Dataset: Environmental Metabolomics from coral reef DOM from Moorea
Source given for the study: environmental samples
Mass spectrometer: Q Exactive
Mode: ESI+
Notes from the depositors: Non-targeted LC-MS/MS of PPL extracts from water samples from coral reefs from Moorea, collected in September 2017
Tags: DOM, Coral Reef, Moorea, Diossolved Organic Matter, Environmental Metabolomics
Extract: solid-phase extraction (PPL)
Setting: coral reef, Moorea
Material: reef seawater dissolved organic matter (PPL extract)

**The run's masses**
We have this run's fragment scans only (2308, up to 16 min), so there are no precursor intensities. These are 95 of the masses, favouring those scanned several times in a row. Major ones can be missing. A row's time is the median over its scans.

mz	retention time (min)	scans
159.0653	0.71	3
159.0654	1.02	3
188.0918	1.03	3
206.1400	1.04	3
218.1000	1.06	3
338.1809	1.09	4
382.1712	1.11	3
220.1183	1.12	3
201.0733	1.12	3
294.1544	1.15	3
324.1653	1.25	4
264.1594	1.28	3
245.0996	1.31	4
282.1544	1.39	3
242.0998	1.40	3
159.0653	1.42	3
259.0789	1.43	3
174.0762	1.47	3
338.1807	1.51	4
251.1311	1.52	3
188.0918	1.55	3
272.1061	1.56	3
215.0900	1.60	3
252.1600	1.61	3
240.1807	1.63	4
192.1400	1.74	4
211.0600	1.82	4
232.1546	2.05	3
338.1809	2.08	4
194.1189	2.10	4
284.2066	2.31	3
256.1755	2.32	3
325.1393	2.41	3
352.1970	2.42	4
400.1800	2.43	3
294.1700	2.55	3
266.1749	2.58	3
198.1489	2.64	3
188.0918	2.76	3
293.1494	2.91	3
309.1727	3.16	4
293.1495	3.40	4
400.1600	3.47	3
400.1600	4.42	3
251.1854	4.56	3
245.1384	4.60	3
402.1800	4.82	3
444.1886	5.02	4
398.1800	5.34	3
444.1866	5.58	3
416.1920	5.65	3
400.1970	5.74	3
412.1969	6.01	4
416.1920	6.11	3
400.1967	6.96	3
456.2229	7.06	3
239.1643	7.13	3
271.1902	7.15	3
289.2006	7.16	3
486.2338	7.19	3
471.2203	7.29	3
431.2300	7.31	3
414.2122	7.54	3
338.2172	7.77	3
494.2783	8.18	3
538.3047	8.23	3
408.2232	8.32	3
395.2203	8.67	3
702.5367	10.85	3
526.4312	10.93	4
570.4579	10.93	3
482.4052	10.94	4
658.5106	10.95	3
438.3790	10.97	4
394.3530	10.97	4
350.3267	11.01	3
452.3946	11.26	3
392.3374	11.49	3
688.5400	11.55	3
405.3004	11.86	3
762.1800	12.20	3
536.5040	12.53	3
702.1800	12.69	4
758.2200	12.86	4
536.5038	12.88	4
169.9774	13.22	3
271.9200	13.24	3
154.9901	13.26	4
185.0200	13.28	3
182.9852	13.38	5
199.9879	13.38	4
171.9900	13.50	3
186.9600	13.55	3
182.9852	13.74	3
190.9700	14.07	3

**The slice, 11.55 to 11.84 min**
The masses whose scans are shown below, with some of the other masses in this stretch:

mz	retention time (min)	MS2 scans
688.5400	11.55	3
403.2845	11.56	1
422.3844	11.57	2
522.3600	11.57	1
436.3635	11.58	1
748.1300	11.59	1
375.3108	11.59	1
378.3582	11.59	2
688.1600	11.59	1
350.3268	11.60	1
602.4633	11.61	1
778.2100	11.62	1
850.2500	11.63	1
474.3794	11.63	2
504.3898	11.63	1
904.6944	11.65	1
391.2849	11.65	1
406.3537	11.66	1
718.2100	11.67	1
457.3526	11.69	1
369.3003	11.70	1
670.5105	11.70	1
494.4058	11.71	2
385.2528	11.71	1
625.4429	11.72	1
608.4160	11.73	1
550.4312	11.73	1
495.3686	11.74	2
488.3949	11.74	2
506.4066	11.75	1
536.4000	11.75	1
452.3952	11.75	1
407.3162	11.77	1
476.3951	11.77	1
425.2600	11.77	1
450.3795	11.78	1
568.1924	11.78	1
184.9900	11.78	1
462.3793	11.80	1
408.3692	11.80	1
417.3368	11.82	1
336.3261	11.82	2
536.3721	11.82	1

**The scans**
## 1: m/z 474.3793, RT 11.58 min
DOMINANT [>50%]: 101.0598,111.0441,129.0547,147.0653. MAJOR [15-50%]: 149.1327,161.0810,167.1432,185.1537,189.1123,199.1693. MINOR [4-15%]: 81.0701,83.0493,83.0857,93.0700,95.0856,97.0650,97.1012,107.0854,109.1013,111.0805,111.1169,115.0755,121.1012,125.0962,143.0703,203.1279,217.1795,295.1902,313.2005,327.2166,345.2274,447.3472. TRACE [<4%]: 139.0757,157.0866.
[M+NH4]+ of C26H48O6; a weak lead is 6-(2-octadecanoyloxyethoxy)-6-oxohexanoic acid, CCCCCCCCCCCCCCCCCC(=O)OCCOC(=O)CCCCC(=O)O or something close to it. Likely class: Fatty Acyls.
Annotated peaks:
81.0701: C6H9+
83.0493: C5H7O+
83.0857: C6H11+
93.0700: C7H9+
95.0856: C7H11+
97.0650: C6H9O+
97.1012: C7H13+
101.0598: C5H9O2+
107.0854: C8H11+
109.1013: C8H13+
111.0441: C6H7O2+
111.0805: C7H11O+
111.1169: C8H15+
115.0755: C6H11O2+
121.1012: C9H13+
125.0962: C8H13O+
129.0547: C6H9O3+
143.0703: C7H11O3+
147.0653: C6H11O4+
149.1327: C11H17+
161.0810: C7H13O4+
167.1432: C11H19O+
185.1537: C11H21O2+
189.1123: C9H17O4+
199.1693: C12H23O2+
203.1279: C10H19O4+
217.1795: C12H25O3+
345.2274: C18H33O6+

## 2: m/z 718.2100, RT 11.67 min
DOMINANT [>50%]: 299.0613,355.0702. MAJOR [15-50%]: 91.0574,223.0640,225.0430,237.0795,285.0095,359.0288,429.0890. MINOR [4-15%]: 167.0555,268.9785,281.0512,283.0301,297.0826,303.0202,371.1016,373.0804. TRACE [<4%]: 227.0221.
Reads as siloxane background ion.

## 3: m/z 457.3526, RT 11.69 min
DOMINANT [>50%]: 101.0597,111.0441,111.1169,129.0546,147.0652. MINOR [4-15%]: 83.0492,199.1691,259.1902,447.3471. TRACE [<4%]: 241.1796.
Appears at about the same time as scan 1, and the two masses fit one molecule, C26H48O6, as [M+NH4]+ there and [M+H]+ here. So this ion is probably C26H49O6+.
Annotated peaks:
83.0492: C5H7O+
101.0597: C5H9O2+
111.0441: C6H7O2+
111.1169: C8H15+
129.0546: C6H9O3+
147.0652: C6H11O4+
199.1691: C12H23O2+
259.1902: C14H27O4+

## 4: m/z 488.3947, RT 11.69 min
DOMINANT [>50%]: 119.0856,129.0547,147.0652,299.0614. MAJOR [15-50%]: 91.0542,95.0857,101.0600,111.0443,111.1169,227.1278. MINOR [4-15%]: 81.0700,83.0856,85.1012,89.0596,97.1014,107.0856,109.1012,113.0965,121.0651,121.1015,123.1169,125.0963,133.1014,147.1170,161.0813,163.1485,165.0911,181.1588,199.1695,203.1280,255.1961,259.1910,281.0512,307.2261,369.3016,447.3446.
Best ion formula, uncertain: C27H54NO6+.
Annotated peaks:
81.0700: C6H9+
83.0856: C6H11+
85.1012: C6H13+
91.0542: C7H7+
95.0857: C7H11+
97.1014: C7H13+
101.0600: C5H9O2+
107.0856: C8H11+
109.1012: C8H13+
111.0443: C6H7O2+
111.1169: C8H15+
113.0965: C7H13O+
119.0856: C9H11+
121.0651: C8H9O+
121.1015: C9H13+
123.1169: C9H15+
125.0963: C8H13O+
129.0547: C6H9O3+
133.1014: C10H13+
147.0652: C6H11O4+
147.1170: C11H15+
161.0813: C7H13O4+
163.1485: C12H19+
165.0911: C10H13O2+
181.1588: C12H21O+
199.1695: C12H23O2+
203.1280: C10H19O4+
227.1278: C12H19O4+
255.1961: C15H27O3+
259.1910: C14H27O4+
369.3016: C22H41O4+

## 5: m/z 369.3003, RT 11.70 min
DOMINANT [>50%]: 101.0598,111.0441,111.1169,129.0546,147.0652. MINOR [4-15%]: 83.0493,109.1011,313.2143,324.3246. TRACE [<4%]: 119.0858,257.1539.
Ion C22H41O4+, likely [M+H]+ of C22H40O4; structure open. Likely class: Fatty Acyls.
Annotated peaks:
83.0493: C5H7O+
101.0598: C5H9O2+
109.1011: C8H13+
111.0441: C6H7O2+
111.1169: C8H15+
129.0546: C6H9O3+
147.0652: C6H11O4+

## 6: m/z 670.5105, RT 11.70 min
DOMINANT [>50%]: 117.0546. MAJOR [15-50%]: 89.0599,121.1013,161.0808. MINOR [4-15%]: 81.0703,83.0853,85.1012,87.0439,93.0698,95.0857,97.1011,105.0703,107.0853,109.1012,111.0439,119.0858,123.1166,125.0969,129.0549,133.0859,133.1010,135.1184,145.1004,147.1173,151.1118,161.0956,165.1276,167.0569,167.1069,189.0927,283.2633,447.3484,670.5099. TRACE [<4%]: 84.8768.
Best ion formula, uncertain: C34H72NO11+. This spectrum alone may not be enough to confirm it.
Annotated peaks:
81.0703: C6H9+
83.0853: C6H11+
85.1012: C6H13+
87.0439: C4H7O2+
89.0599: C4H9O2+
93.0698: C7H9+
95.0857: C7H11+
97.1011: C7H13+
105.0703: C8H9+
107.0853: C8H11+
109.1012: C8H13+
111.0439: C6H7O2+
117.0546: C5H9O3+
119.0858: C9H11+
121.1013: C9H13+
123.1166: C9H15+
125.0969: C8H13O+
129.0549: C6H9O3+
133.0859: C6H13O3+
133.1010: C10H13+
145.1004: C11H13+
147.1173: C11H15+
151.1118: C10H15O+
161.0808: C7H13O4+
161.0956: C11H13O+
165.1276: C11H17O+
167.1069: C10H15O2+
283.2633: C18H35O2+
670.5099: precursor
Possible structures for C34H68O11 [M+NH4]+ (probability):
C=COCCOCCOCCOCCOCCOCCOCCOCCOCCOCCOCCCCCCCCCCCC, p=12%
other, p=88%

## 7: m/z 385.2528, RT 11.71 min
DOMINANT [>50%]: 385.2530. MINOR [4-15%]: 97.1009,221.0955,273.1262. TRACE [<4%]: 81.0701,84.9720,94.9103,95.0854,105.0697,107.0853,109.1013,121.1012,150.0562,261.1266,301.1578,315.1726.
Small ions: 121.1012 C9H13+, 109.1013 C8H13+, 107.0853 C8H11+, 105.0697 C8H9+, 97.1009 C7H13+, 95.0854 C7H11+, 81.0701 C6H9+. Formula candidates: C20H37N2O3S+ 0.10.

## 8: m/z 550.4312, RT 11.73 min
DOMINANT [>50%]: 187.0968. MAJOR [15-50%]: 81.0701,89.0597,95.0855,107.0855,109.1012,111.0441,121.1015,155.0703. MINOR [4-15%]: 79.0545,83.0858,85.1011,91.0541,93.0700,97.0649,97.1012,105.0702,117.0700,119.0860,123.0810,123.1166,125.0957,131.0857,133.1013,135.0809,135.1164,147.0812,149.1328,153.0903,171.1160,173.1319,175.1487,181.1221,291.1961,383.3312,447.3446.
Formula candidates: C29H60NO8+ 0.70. If right, neutral C29H56O8, [M+NH4]+. Assuming C29H60NO8+: fragment formulas: 291.1961 C18H27O3+, 187.0968 C9H15O4+, 181.1221 C11H17O2+, 175.1487 C13H19+, 173.1319 C13H17+, 171.1160 C13H15+, 155.0703 C8H11O3+, 153.0903 C9H13O2+, 149.1328 C11H17+, 147.0812 C10H11O+, 135.1164 C10H15+, 135.0809 C9H11O+, 133.1013 C10H13+, 131.0857 C10H11+, 125.0957 C8H13O+, 123.1166 C9H15+, 123.0810 C8H11O+, 121.1015 C9H13+, 119.0860 C9H11+, 117.0700 C9H9+, 111.0441 C6H7O2+, 109.1012 C8H13+, 107.0855 C8H11+, 105.0702 C8H9+, 97.1012 C7H13+, 97.0649 C6H9O+, 95.0855 C7H11+, 93.0700 C7H9+, 91.0541 C7H7+, 85.1011 C6H13+, 83.0858 C6H11+, 81.0701 C6H9+, 79.0545 C6H7+.

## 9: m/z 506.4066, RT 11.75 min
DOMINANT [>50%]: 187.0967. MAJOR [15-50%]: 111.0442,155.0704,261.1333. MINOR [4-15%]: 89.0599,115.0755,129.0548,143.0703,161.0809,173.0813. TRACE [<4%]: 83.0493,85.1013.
Best ion formula, uncertain: C27H56NO7+. Another ion of the same compound would help confirm this.
Annotated peaks:
111.0442: C6H7O2+
115.0755: C6H11O2+
129.0548: C6H9O3+
143.0703: C7H11O3+
155.0704: C8H11O3+
161.0809: C7H13O4+
173.0813: C8H13O4+
187.0967: C9H15O4+
261.1333: C12H21O6+

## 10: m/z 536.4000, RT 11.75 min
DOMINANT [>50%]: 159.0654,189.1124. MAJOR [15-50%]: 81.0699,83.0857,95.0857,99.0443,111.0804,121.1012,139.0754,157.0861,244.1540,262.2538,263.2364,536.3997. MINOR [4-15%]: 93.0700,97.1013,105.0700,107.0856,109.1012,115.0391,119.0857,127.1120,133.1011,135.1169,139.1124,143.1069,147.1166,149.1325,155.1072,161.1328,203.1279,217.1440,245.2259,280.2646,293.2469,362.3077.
Small ions: 161.1328 C12H17+, 159.0654 C7H11O4+, 157.0861 C8H13O3+, 155.1072 C9H15O2+, 149.1325 C11H17+, 147.1166 C11H15+, 143.1069 C8H15O2+, 139.1124 C9H15O+, 135.1169 C10H15+, 133.1011 C10H13+, 121.1012 C9H13+, 115.0391 C5H7O3+, 111.0804 C7H11O+, 109.1012 C8H13+, 107.0856 C8H11+, 99.0443 C5H7O2+, 97.1013 C7H13+, 95.0857 C7H11+, 93.0700 C7H9+, 83.0857 C6H11+, 81.0699 C6H9+.

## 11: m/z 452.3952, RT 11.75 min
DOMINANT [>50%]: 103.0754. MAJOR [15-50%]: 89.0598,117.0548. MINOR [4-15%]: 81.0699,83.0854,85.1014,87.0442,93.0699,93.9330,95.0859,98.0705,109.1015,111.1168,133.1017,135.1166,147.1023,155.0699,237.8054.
Best ion formula, uncertain: C24H54NO6+. This spectrum alone may not be enough to confirm it.
Annotated peaks:
81.0699: C6H9+
83.0854: C6H11+
85.1014: C6H13+
87.0442: C4H7O2+
93.0699: C7H9+
95.0859: C7H11+
103.0754: C5H11O2+
109.1015: C8H13+
111.1168: C8H15+
117.0548: C5H9O3+
133.1017: C10H13+
135.1166: C10H15+
147.1023: C7H15O3+
155.0699: C8H11O3+
Possible structures for C24H50O6 [M+NH4]+ (probability):
CCCCCCCCCCCCCCOCCOCCOCCOCCOCCO, p=15%
other, p=85%

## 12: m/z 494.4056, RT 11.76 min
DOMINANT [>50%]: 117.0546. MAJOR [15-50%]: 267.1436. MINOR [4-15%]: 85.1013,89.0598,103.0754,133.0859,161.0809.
[M+NH4]+ of C26H52O7; a weak lead is CCCCCCCCCCCCCCCOCCOCCOCCOCCOCC(=O)OC or something close to it.
Annotated peaks:
85.1013: C6H13+
103.0754: C5H11O2+
117.0546: C5H9O3+
161.0809: C7H13O4+
267.1436: C11H23O7+

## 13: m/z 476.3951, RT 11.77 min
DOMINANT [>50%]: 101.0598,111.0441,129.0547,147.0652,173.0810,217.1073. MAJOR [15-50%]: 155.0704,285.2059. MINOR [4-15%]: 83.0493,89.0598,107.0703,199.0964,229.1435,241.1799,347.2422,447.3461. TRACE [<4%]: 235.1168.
Ion C26H54NO6+, likely [M+NH4]+ of C26H50O6; structure open.
Annotated peaks:
83.0493: C5H7O+
101.0598: C5H9O2+
107.0703: C4H11O3+
111.0441: C6H7O2+
129.0547: C6H9O3+
147.0652: C6H11O4+
155.0704: C8H11O3+
173.0810: C8H13O4+
199.0964: C10H15O4+
217.1073: C10H17O5+
229.1435: C12H21O4+
241.1799: C14H25O3+
347.2422: C18H35O6+

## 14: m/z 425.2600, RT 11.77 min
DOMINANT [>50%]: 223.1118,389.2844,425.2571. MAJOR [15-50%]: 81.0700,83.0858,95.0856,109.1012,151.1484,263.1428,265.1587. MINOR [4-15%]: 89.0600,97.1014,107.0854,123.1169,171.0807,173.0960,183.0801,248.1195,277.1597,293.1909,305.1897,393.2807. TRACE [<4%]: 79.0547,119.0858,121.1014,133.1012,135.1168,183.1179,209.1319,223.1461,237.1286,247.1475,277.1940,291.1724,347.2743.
Precursor loses HCl to 389.2844. Small ions: 151.1484 C11H19+, 109.1012 C8H13+, 107.0854 C8H11+, 97.1014 C7H13+, 95.0856 C7H11+, 83.0858 C6H11+, 81.0700 C6H9+. Formula candidates: C28H38ClO+ 0.17.

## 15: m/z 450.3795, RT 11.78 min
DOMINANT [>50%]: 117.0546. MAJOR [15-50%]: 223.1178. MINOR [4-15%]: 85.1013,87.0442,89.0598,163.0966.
[M+NH4]+ of C24H48O6; probably methyl 2-[2-[2-(2-pentadecoxyethoxy)ethoxy]ethoxy]acetate, CCCCCCCCCCCCCCCOCCOCCOCCOCC(=O)OC or a near isomer. Likely class: Carboxylic acids and derivatives.
Annotated peaks:
85.1013: C6H13+
87.0442: C4H7O2+
117.0546: C5H9O3+
163.0966: C7H15O4+
223.1178: C9H19O6+

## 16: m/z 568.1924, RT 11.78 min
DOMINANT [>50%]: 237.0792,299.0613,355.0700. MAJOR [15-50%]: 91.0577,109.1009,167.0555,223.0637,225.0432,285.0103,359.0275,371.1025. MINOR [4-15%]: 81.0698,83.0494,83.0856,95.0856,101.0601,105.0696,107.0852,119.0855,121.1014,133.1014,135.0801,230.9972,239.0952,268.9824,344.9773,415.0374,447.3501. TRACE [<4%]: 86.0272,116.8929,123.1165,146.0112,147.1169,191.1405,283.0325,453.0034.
Reads as siloxane background ion.

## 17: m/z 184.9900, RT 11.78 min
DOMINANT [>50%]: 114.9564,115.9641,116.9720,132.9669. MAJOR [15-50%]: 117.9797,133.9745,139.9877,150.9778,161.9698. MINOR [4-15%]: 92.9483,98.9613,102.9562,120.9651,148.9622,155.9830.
Reads as inorganic or metal-containing ion.

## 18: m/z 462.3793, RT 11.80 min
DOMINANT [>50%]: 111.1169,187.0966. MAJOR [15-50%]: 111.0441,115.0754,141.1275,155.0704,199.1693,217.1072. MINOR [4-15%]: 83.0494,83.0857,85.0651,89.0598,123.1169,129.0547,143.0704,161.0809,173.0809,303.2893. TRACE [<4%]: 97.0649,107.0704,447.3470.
Best ion formula, uncertain: C25H52NO6+.
Annotated peaks:
83.0494: C5H7O+
83.0857: C6H11+
85.0651: C5H9O+
111.0441: C6H7O2+
111.1169: C8H15+
115.0754: C6H11O2+
123.1169: C9H15+
129.0547: C6H9O3+
141.1275: C9H17O+
143.0704: C7H11O3+
155.0704: C8H11O3+
161.0809: C7H13O4+
173.0809: C8H13O4+
187.0966: C9H15O4+
199.1693: C12H23O2+
217.1072: C10H17O5+
303.2893: C18H39O3+

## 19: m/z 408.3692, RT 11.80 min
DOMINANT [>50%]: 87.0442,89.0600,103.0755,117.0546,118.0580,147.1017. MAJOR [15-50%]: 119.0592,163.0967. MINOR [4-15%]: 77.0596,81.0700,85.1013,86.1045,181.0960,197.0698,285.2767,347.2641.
Small ions: 163.0967 C7H15O4+, 147.1017 C7H15O3+, 117.0546 C5H9O3+, 103.0755 C5H11O2+, 89.0600 C4H9O2+, 87.0442 C4H7O2+, 85.1013 C6H13+. Often a marker: 89.0600 (polyethylene glycol unit); isomers are possible.

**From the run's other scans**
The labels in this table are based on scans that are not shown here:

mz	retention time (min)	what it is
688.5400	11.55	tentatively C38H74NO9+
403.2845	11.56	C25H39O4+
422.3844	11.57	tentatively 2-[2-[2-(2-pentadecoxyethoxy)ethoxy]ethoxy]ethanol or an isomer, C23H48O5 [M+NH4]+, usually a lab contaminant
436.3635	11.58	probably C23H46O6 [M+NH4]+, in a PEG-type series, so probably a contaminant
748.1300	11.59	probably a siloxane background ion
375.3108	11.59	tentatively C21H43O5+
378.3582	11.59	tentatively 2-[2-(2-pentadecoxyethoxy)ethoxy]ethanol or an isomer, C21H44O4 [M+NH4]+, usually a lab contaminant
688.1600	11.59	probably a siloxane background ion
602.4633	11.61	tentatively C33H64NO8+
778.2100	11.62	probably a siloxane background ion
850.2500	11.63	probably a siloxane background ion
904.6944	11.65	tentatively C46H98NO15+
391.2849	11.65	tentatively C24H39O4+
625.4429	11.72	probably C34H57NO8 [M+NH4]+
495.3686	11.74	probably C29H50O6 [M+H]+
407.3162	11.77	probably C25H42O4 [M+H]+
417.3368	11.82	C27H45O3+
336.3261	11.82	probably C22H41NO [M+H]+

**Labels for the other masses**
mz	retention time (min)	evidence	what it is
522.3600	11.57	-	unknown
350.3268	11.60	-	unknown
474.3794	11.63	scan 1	tentatively 6-(2-octadecanoyloxyethoxy)-6-oxohexanoic acid or an isomer, C26H48O6 [M+NH4]+, usually a lab contaminant
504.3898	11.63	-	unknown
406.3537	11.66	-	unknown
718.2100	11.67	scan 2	probably a siloxane background ion
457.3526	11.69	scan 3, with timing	probably [M+H]+ of the molecule that gives 474.3794 (C26H48O6), usually a lab contaminant
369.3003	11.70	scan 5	probably C22H40O4 [M+H]+
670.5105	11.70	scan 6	tentatively C34H72NO11+
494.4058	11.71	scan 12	tentatively CCCCCCCCCCCCCCCOCCOCCOCCOCCOCC(=O)OC or an isomer, C26H52O7 [M+NH4]+, usually a lab contaminant
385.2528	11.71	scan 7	unknown
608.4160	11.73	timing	probably [M+H]+ of the molecule that gives 625.4429 (C34H57NO8)
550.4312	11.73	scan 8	unknown
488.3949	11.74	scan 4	tentatively C27H54NO6+
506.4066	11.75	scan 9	tentatively C27H56NO7+
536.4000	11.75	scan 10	unknown
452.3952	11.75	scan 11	tentatively C24H54NO6+, in a PEG-type series, so probably a contaminant
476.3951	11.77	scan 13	probably C26H50O6 [M+NH4]+
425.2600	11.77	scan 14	unknown
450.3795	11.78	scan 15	likely methyl 2-[2-[2-(2-pentadecoxyethoxy)ethoxy]ethoxy]acetate or an isomer, C24H48O6 [M+NH4]+, usually a lab contaminant
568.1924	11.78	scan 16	probably a siloxane background ion
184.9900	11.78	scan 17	probably an inorganic or metal-containing ion
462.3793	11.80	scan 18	tentatively C25H52NO6+
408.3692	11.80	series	likely a PEG-type polymer or detergent, in a series with steps of C2H4O
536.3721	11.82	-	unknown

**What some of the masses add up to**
- At 11.63 min, 2 masses probably come from one molecule, tentatively 6-(2-octadecanoyloxyethoxy)-6-oxohexanoic acid or an isomer (C26H48O6), usually a lab contaminant: 474.3794 [M+NH4]+ and 457.3526 [M+H]+.
- At 11.72 min, 2 masses probably come from one molecule, C34H57NO8: 625.4429 [M+NH4]+ and 608.4160 [M+H]+.